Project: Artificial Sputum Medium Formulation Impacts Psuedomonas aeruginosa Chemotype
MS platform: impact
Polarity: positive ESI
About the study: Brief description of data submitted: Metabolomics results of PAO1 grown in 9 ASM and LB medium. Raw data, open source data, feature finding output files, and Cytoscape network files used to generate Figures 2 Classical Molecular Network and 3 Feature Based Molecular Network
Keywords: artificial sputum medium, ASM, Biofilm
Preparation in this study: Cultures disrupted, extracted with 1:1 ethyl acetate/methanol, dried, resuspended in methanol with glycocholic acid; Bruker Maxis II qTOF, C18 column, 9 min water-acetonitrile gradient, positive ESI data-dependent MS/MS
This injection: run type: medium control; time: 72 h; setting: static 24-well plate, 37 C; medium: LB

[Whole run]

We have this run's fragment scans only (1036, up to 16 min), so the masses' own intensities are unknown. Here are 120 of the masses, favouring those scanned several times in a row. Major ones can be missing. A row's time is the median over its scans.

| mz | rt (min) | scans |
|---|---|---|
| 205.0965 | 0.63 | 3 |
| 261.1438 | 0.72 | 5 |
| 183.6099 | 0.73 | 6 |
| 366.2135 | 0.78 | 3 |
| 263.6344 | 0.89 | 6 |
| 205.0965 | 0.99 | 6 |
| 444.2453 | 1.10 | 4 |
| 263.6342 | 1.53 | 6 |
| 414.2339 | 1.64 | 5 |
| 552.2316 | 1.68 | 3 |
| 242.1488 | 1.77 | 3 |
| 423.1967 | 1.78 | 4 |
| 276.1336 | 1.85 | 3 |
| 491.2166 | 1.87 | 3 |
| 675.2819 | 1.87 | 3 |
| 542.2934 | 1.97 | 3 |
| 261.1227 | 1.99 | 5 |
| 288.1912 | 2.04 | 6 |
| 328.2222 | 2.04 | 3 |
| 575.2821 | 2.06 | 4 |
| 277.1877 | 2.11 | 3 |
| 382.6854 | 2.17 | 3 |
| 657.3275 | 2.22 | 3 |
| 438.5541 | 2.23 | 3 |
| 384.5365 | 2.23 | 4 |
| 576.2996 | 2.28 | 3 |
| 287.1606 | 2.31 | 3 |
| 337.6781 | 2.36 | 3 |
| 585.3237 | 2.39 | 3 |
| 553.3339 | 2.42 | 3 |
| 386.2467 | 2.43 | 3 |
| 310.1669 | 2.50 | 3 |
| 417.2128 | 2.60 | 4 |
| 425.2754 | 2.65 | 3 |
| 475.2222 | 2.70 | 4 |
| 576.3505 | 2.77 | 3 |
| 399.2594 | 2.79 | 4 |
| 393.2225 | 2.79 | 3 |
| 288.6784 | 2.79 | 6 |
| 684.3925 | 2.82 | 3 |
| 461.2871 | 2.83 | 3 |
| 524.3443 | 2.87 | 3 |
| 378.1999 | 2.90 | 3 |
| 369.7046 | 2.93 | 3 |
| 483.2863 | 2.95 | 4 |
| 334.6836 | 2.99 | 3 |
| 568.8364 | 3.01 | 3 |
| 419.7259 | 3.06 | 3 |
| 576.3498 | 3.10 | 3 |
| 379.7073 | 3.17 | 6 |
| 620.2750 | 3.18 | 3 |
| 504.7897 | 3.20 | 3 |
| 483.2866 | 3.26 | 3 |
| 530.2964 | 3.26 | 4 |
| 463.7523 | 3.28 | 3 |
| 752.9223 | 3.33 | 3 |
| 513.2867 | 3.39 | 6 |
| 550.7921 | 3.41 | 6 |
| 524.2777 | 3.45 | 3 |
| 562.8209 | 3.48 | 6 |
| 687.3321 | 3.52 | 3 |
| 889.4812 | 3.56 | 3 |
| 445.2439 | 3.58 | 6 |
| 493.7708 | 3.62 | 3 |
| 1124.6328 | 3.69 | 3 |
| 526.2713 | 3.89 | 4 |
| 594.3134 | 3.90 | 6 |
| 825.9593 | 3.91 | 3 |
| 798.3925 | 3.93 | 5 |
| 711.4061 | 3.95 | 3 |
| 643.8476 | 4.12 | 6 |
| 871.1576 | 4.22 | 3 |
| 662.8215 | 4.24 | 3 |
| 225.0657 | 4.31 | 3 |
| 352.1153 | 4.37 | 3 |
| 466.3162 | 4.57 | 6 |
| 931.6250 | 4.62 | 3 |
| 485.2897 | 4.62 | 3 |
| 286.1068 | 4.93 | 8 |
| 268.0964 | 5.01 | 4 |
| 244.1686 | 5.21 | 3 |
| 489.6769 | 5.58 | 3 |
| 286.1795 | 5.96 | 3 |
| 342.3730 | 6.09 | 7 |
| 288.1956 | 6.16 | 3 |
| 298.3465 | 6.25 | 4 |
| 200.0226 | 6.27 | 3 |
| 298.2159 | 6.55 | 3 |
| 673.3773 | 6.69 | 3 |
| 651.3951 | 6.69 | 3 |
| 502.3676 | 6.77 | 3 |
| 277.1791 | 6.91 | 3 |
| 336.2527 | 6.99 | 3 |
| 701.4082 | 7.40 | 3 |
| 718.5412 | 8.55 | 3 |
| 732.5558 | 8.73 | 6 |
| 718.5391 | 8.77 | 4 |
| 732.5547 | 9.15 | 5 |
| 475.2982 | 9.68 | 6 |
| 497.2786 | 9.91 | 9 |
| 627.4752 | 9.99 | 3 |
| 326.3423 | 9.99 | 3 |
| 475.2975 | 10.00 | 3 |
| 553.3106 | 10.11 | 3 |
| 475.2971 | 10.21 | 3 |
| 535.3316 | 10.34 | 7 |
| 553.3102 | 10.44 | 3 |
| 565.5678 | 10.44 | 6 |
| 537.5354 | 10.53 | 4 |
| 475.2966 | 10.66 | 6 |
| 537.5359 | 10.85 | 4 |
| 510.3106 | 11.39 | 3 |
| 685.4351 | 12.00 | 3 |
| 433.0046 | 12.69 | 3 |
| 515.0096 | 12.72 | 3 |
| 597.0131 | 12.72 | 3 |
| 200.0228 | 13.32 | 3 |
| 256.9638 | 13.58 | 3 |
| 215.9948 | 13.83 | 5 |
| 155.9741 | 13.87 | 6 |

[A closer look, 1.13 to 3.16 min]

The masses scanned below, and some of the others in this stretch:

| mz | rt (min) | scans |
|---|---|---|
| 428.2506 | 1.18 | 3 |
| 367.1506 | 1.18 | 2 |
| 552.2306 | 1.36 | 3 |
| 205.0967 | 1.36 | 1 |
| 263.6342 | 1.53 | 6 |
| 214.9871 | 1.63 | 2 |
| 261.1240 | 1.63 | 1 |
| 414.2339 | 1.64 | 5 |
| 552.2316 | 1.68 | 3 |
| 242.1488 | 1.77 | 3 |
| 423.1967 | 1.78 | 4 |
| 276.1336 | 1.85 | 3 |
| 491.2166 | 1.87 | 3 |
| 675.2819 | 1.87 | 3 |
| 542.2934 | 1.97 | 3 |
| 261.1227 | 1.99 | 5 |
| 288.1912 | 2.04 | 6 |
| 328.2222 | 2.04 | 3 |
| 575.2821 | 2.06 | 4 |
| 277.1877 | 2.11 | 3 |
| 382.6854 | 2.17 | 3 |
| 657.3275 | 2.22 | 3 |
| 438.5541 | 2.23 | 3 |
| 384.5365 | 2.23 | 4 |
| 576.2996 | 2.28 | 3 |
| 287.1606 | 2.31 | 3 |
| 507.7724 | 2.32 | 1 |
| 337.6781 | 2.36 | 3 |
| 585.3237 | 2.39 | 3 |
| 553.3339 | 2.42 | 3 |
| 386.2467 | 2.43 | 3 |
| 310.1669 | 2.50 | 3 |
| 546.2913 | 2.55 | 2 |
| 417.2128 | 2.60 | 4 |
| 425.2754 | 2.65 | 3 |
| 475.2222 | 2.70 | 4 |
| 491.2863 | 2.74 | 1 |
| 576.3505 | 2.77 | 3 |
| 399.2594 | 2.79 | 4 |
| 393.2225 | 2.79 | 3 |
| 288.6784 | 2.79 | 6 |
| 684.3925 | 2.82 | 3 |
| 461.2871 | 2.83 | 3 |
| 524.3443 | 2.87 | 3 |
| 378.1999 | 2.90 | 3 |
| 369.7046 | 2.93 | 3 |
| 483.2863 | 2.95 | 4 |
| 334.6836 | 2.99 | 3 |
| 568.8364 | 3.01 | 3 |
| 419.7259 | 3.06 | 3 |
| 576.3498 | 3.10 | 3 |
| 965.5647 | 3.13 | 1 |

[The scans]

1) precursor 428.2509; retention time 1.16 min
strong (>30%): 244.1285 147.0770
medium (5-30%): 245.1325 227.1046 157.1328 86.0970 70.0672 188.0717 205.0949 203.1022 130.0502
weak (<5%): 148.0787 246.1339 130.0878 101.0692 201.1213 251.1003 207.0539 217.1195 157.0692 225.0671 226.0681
Ion C19H34N5O6+, likely [M+H]+ of C19H33N5O6; structure open. This scan alone may not settle the call. Estimated probability 0.93.
Chance of each structure for C19H33N5O6 [M+H]+:
- CCC(C)C(NC(=O)C(C)N)C(=O)N1CCCC1C(=O)NC(CCC(N)=O)C(=O)O (in silico) (9%)
- CC(C)CC(NC(=O)C(C)N)C(=O)N1CCCC1C(=O)NC(CCC(N)=O)C(=O)O (in silico) (6%)
- not listed (85%)
Annotated peaks:
- m/z 86.0970 C5H12N+
- m/z 130.0502 C5H8NO3+
- m/z 147.0770 C5H11N2O3+
- m/z 157.1328 C8H17N2O+
- m/z 203.1022 C8H15N2O4+
- m/z 227.1046 C13H13N3O+•
- m/z 244.1285 C10H18N3O4+

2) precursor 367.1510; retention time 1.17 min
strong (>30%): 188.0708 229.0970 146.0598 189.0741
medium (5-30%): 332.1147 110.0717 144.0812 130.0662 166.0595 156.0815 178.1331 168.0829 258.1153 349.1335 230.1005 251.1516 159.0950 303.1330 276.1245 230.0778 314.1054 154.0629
Ion C17H23N2O7+, likely [M+H]+ of C17H22N2O7; structure open. This scan alone may not settle the call. Estimated probability 0.75.
Chance of each structure for C17H22N2O7 [M+H]+:
- 1-beta-D-Glucopyranosyl-L-tryptophan, NC(Cc1cn(C2OC(CO)C(O)C(O)C2O)c2ccccc12)C(=O)O (40%)
- N-(1-Deoxy-1-fructosyl)tryptophan, O=C(O)C(Cc1c[nH]c2ccccc12)NCC1(O)OC(CO)C(O)C1O (3%)
- not listed (57%)
Annotated peaks:
- m/z 144.0812 C10H10N+
- m/z 146.0598 C9H8NO+
- m/z 154.0629 C8H10O3+•
- m/z 188.0708 C11H10NO2+
- m/z 229.0970 C13H13N2O2+
- m/z 230.0778 C10H14O6+•
- m/z 251.1516 C14H21NO3+•
- m/z 303.1330 C16H19N2O4+

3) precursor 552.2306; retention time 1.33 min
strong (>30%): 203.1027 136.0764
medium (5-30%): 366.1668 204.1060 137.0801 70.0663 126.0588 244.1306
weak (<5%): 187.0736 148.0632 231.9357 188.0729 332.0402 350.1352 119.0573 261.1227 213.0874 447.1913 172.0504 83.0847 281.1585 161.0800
[M+H]+ of C24H33N5O10; a weak lead is CC(NC(=O)C(N)CC(=O)O)C(=O)NC(Cc1ccc(O)cc1)C(=O)N1CCCC1C(=O)NC(CO)C(=O)O or something close to it. Estimated probability 0.50.
Annotated peaks:
- m/z 136.0764 C8H10NO+
- m/z 203.1027 C8H15N2O4+
- m/z 332.0402 C15H10NO8+

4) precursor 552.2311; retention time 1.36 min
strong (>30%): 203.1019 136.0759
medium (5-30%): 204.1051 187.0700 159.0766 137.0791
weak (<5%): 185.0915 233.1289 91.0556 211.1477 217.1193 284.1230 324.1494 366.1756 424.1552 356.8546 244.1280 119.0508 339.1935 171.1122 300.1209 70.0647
[M+H]+ of C24H33N5O10; a weak lead is CC(NC(=O)C(N)CC(=O)O)C(=O)NC(Cc1ccc(O)cc1)C(=O)N1CCCC1C(=O)NC(CO)C(=O)O or something close to it. Estimated probability 0.51. Likely class: Polypeptides.
Chance of each structure for C24H33N5O10 [M+H]+:
- CC(NC(=O)C(N)CC(=O)O)C(=O)NC(Cc1ccc(O)cc1)C(=O)N1CCCC1C(=O)NC(CO)C(=O)O (23%)
- NCC(=O)NC(CCC(=O)O)C(=O)NC(Cc1ccc(O)cc1)C(=O)N1CCCC1C(=O)NC(CO)C(=O)O (in silico) (3%)
- not listed (74%)
Annotated peaks:
- m/z 136.0759 C8H10NO+
- m/z 159.0766 C6H11N2O3+
- m/z 185.0915 C8H13N2O3+
- m/z 203.1019 C8H15N2O4+
- m/z 233.1289 C13H17N2O2+

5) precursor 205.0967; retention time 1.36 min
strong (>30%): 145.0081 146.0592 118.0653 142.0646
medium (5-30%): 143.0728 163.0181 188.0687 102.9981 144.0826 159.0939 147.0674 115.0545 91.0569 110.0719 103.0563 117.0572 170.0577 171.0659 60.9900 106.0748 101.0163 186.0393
The ion is C11H13N2O2+. This scan alone may not settle the call.

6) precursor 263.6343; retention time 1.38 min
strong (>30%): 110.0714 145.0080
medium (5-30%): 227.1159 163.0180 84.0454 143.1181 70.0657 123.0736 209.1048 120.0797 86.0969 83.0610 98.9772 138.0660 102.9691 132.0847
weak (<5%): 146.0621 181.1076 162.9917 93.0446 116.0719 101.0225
Unknown.

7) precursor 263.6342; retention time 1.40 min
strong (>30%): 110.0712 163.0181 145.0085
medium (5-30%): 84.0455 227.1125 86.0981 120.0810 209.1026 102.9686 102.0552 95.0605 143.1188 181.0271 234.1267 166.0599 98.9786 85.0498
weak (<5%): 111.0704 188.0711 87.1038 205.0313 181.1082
Not annotated.

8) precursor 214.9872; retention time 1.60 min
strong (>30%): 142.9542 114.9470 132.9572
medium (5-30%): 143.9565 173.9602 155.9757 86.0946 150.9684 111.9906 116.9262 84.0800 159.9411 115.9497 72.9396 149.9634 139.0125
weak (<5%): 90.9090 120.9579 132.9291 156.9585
Reads as inorganic or metal-containing ion. Estimated probability 0.80.

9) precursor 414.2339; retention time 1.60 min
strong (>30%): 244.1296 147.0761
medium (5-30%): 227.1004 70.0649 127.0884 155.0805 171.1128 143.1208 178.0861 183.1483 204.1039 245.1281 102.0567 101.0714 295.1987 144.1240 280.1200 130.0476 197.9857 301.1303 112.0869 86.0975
Ion formula probably C18H32N5O6+. Estimated probability 0.84.
Annotated peaks:
- m/z 70.0649 C4H8N+
- m/z 101.0714 C4H9N2O+
- m/z 112.0869 C5H10N3+
- m/z 144.1240 C5H14N5+
- m/z 147.0761 C5H11N2O3+
- m/z 155.0805 C7H11N2O2+
- m/z 171.1128 C8H15N2O2+
- m/z 178.0861 C10H12NO2+
- m/z 183.1483 C10H19N2O+
- m/z 227.1004 C8H13N5O3+•
- m/z 244.1296 C10H18N3O4+

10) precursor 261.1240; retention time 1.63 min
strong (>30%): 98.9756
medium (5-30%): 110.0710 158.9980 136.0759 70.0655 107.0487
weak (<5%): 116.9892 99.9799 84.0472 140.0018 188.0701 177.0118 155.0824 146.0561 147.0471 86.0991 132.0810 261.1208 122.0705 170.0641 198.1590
Ion formula probably C14H17N2O3+. This ion alone may not settle the call. Some main peaks are unassigned, so the spectrum may be mixed.

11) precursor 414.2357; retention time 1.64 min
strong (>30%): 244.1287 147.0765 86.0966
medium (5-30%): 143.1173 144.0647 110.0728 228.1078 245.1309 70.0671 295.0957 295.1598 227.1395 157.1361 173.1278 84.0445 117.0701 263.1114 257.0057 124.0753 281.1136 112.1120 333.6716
Ion formula probably C18H32N5O6+. This scan alone may not settle the call. Estimated probability 0.65.
Annotated peaks:
- m/z 84.0445 C4H6NO+
- m/z 86.0966 C5H12N+
- m/z 112.1120 C7H14N+
- m/z 117.0701 C9H9+
- m/z 124.0753 C7H10NO+
- m/z 143.1173 C7H15N2O+
- m/z 144.0647 C6H10NO3+
- m/z 147.0765 C5H11N2O3+
- m/z 173.1278 C8H17N2O2+
- m/z 227.1395 C11H19N2O3+
- m/z 228.1078 C8H14N5O3+
- m/z 244.1287 C10H18N3O4+
- m/z 281.1136 C13H17N2O5+
- m/z 295.1598 C10H23N4O6+

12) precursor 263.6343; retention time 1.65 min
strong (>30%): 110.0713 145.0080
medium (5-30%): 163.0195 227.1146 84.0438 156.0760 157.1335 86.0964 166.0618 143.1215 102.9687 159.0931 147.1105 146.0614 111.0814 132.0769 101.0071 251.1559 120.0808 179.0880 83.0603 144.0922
No annotation.

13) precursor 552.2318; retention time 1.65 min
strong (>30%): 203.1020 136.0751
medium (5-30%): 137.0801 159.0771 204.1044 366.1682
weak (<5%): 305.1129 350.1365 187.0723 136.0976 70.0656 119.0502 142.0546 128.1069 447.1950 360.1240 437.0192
[M+H]+ of C24H33N5O10; a weak lead is CC(NC(=O)C(N)CC(=O)O)C(=O)NC(Cc1ccc(O)cc1)C(=O)N1CCCC1C(=O)NC(CO)C(=O)O or something close to it. Estimated probability 0.53.
Annotated peaks:
- m/z 136.0751 C8H10NO+
- m/z 159.0771 C6H11N2O3+
- m/z 203.1020 C8H15N2O4+
- m/z 305.1129 C15H17N2O5+
- m/z 350.1365 C21H20NO4+
- m/z 366.1682 C22H24NO4+

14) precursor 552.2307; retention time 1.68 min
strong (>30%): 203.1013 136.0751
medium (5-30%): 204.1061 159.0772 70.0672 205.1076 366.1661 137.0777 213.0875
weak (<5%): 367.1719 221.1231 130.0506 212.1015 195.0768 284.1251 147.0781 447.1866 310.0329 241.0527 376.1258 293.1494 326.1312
[M+H]+ of C24H33N5O10; a weak lead is CC(NC(=O)C(N)CC(=O)O)C(=O)NC(Cc1ccc(O)cc1)C(=O)N1CCCC1C(=O)NC(CO)C(=O)O or something close to it. Estimated probability 0.51.
Chance of each structure for C24H33N5O10 [M+H]+:
- CC(NC(=O)C(N)CC(=O)O)C(=O)NC(Cc1ccc(O)cc1)C(=O)N1CCCC1C(=O)NC(CO)C(=O)O (23%)
- NCC(=O)NC(CCC(=O)O)C(=O)NC(Cc1ccc(O)cc1)C(=O)N1CCCC1C(=O)NC(CO)C(=O)O (in silico) (3%)
- not listed (74%)
Annotated peaks:
- m/z 136.0751 C8H10NO+
- m/z 203.1013 C8H15N2O4+
- m/z 213.0875 C9H13N2O4+
- m/z 221.1231 C7H17N4O4+
- m/z 366.1661 C17H24N3O6+
- m/z 367.1719 C14H27N2O9+

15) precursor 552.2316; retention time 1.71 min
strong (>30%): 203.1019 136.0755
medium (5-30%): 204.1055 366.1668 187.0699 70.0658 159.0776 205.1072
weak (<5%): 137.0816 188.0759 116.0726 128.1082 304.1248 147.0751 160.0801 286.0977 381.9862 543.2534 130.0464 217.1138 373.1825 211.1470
[M+H]+ of C24H33N5O10; a weak lead is CC(NC(=O)C(N)CC(=O)O)C(=O)NC(Cc1ccc(O)cc1)C(=O)N1CCCC1C(=O)NC(CO)C(=O)O or something close to it. Estimated probability 0.51. Likely class: Polypeptides.
Chance of each structure for C24H33N5O10 [M+H]+:
- CC(NC(=O)C(N)CC(=O)O)C(=O)NC(Cc1ccc(O)cc1)C(=O)N1CCCC1C(=O)NC(CO)C(=O)O (24%)
- NCC(=O)NC(CCC(=O)O)C(=O)NC(Cc1ccc(O)cc1)C(=O)N1CCCC1C(=O)NC(CO)C(=O)O (in silico) (3%)
- not listed (73%)
Annotated peaks:
- m/z 70.0658 C4H8N+
- m/z 136.0755 C8H10NO+
- m/z 203.1019 C8H15N2O4+

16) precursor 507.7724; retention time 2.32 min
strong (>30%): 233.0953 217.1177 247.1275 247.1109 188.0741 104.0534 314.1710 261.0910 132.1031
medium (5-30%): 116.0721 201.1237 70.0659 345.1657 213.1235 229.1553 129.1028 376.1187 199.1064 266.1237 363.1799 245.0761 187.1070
Small ions: 129.1028 C6H13N2O+.

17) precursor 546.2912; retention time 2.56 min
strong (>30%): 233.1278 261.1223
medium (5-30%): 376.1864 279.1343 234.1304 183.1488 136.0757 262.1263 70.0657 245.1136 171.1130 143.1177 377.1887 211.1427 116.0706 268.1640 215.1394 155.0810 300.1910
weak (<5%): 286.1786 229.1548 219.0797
[M+H]+ of C27H39N5O7; a weak lead is CC(N)C(=O)NC(C(=O)N1CCCC1C(=O)NC(Cc1ccc(O)cc1)C(=O)N1CCCC1C(=O)O)C(C)C or something close to it. Estimated probability 0.61.
Annotated peaks:
- m/z 70.0657 C4H8N+
- m/z 116.0706 C5H10NO2+
- m/z 136.0757 C8H10NO+
- m/z 143.1177 C7H15N2O+
- m/z 155.0810 C7H11N2O2+
- m/z 171.1130 C8H15N2O2+
- m/z 183.1488 C10H19N2O+
- m/z 215.1394 C10H19N2O3+
- m/z 233.1278 C13H17N2O2+
- m/z 245.1136 C10H17N2O5+
- m/z 261.1223 C14H17N2O3+
- m/z 268.1640 C13H22N3O3+
- m/z 279.1343 C14H19N2O4+
- m/z 286.1786 C18H24NO2+
- m/z 300.1910 C14H26N3O4+
- m/z 376.1864 C19H26N3O5+

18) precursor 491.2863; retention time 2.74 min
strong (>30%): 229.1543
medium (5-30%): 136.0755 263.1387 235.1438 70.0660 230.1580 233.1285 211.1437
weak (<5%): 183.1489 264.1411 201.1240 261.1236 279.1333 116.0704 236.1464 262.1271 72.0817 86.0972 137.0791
Ion C25H39N4O6+, likely [M+H]+ of C25H38N4O6; structure open. This scan alone may not settle the call. Estimated probability 0.92.
Chance of each structure for C25H38N4O6 [M+H]+:
- tyrosyl-l-valyl-l-prolyl-l-leucine, CC(C)CC(NC(=O)C1CCCN1C(=O)C(NC(=O)C(N)Cc1ccc(O)cc1)C(C)C)C(=O)O (13%)
- CCC(C)C(NC(=O)C1CCCN1C(=O)C(NC(=O)C(N)Cc1ccc(O)cc1)C(C)C)C(=O)O (in silico) (4%)
- not listed (83%)
Annotated peaks:
- m/z 70.0660 C4H8N+
- m/z 136.0755 C8H10NO+
- m/z 183.1489 C10H19N2O+
- m/z 201.1240 C9H17N2O3+
- m/z 211.1437 C11H19N2O2+
- m/z 229.1543 C11H21N2O3+
- m/z 233.1285 C13H17N2O2+
- m/z 235.1438 C13H19N2O2+
- m/z 263.1387 C14H19N2O3+

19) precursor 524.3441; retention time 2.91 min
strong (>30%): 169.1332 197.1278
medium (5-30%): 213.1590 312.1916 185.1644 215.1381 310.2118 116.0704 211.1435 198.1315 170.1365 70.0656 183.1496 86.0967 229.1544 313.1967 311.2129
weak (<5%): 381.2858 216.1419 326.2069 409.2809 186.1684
[M+H]+ of C26H45N5O6; a weak lead is CC(C)CC(NC(=O)C(N)C(C)C)C(=O)N1CCCC1C(=O)NC(C(=O)N1CCCC1C(=O)O)C(C)C or something close to it. Estimated probability 0.59.
Annotated peaks:
- m/z 70.0656 C4H8N+
- m/z 86.0967 C5H12N+
- m/z 116.0704 C5H10NO2+
- m/z 169.1332 C9H17N2O+
- m/z 183.1496 C10H19N2O+
- m/z 185.1644 C10H21N2O+
- m/z 197.1278 C10H17N2O2+
- m/z 211.1435 C11H19N2O2+
- m/z 213.1590 C11H21N2O2+
- m/z 215.1381 C10H19N2O3+
- m/z 229.1544 C11H21N2O3+
- m/z 310.2118 C16H28N3O3+
- m/z 312.1916 C15H26N3O4+
- m/z 381.2858 C20H37N4O3+

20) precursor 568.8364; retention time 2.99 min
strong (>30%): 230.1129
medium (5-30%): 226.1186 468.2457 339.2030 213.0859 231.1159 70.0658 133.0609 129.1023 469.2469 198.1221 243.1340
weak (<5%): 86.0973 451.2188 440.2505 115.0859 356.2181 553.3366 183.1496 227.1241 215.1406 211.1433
Small ions: 129.1023 C6H13N2O+, 70.0658 C4H8N+.

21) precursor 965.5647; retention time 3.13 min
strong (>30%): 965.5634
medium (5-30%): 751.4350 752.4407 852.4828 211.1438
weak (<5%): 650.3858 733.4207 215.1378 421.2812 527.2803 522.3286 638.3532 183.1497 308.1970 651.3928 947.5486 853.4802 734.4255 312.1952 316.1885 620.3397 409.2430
Ion C45H77N10O13+, likely [M+H]+ of C45H76N10O13; structure open. Estimated probability 0.84.
Chance of each structure for C45H76N10O13 [M+H]+:
- CCC(C)C(N)C(=O)N1CCCC1C(=O)N1CCCC1C(=O)NC(CC(C)C)C(=O)NC(C(=O)NC(CCC(N)=O)C(=O)NC(C(=O)N1CCCC1C(=O)NC(C(=O)O)C(C)C)C(C)O)C(C)O (51%)
- not listed (49%)
Annotated peaks:
- m/z 183.1497 C10H19N2O+
- m/z 211.1438 C11H19N2O2+
- m/z 215.1378 C10H19N2O3+
- m/z 308.1970 C16H26N3O3+
- m/z 312.1952 C20H26NO2+
- m/z 965.5634 precursor

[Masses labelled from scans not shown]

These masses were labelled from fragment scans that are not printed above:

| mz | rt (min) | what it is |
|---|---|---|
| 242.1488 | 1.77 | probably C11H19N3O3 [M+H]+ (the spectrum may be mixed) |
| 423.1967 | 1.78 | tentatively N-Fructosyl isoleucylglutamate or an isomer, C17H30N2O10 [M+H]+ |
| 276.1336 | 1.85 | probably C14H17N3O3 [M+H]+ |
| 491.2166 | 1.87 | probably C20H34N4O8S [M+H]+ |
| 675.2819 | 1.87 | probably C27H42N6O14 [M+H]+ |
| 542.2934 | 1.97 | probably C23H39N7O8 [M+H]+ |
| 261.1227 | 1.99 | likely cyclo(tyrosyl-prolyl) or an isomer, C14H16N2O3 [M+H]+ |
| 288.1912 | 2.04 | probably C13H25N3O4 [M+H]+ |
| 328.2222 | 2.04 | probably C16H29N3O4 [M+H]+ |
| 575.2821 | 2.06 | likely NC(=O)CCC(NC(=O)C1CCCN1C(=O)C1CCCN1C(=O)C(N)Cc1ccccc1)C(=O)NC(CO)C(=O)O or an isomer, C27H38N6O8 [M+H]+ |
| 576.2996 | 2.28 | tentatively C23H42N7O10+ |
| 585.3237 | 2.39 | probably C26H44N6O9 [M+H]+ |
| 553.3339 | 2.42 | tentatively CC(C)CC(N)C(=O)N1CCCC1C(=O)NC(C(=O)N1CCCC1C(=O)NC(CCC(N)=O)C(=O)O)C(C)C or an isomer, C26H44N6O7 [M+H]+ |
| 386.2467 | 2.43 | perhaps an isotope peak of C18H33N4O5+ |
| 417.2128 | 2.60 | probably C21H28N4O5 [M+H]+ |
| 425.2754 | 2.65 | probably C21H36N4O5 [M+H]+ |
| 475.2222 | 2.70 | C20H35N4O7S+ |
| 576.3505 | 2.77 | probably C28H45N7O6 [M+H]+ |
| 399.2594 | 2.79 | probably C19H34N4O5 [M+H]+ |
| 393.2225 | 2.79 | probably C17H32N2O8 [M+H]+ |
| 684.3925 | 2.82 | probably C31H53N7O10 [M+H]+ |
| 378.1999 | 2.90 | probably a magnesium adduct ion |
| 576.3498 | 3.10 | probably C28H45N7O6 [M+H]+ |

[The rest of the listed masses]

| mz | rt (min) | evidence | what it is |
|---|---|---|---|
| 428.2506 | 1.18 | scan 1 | probably C19H33N5O6 [M+H]+ |
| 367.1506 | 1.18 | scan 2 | probably C17H22N2O7 [M+H]+ |
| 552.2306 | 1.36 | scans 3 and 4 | tentatively CC(NC(=O)C(N)CC(=O)O)C(=O)NC(Cc1ccc(O)cc1)C(=O)N1CCCC1C(=O)NC(CO)C(=O)O or an isomer, C24H33N5O10 [M+H]+ |
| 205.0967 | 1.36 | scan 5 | probably C11H13N2O2+ |
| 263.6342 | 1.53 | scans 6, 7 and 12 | unknown |
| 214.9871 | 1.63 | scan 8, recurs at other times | probably an inorganic or metal-containing ion (perhaps background, or a peak's tail) |
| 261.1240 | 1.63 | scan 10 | tentatively C14H17N2O3+ (the spectrum may be mixed) |
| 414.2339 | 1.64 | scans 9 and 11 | tentatively C18H32N5O6+ |
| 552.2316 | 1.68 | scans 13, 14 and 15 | tentatively CC(NC(=O)C(N)CC(=O)O)C(=O)NC(Cc1ccc(O)cc1)C(=O)N1CCCC1C(=O)NC(CO)C(=O)O or an isomer, C24H33N5O10 [M+H]+ |
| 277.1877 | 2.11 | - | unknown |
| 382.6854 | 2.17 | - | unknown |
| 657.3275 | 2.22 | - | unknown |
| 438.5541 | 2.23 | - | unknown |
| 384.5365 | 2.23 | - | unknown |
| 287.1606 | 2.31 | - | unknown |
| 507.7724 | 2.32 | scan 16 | unknown |
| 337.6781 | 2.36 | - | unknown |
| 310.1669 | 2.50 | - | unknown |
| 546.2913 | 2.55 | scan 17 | tentatively CC(N)C(=O)NC(C(=O)N1CCCC1C(=O)NC(Cc1ccc(O)cc1)C(=O)N1CCCC1C(=O)O)C(C)C or an isomer, C27H39N5O7 [M+H]+ |
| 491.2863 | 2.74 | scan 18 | probably C25H38N4O6 [M+H]+ |
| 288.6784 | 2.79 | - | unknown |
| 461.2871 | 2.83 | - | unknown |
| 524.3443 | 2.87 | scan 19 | tentatively CC(C)CC(NC(=O)C(N)C(C)C)C(=O)N1CCCC1C(=O)NC(C(=O)N1CCCC1C(=O)O)C(C)C or an isomer, C26H45N5O6 [M+H]+ |
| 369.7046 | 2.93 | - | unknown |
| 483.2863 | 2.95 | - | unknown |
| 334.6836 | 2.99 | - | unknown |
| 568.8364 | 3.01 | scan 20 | unknown |
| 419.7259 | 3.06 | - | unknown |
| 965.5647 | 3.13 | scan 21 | probably C45H76N10O13 [M+H]+ |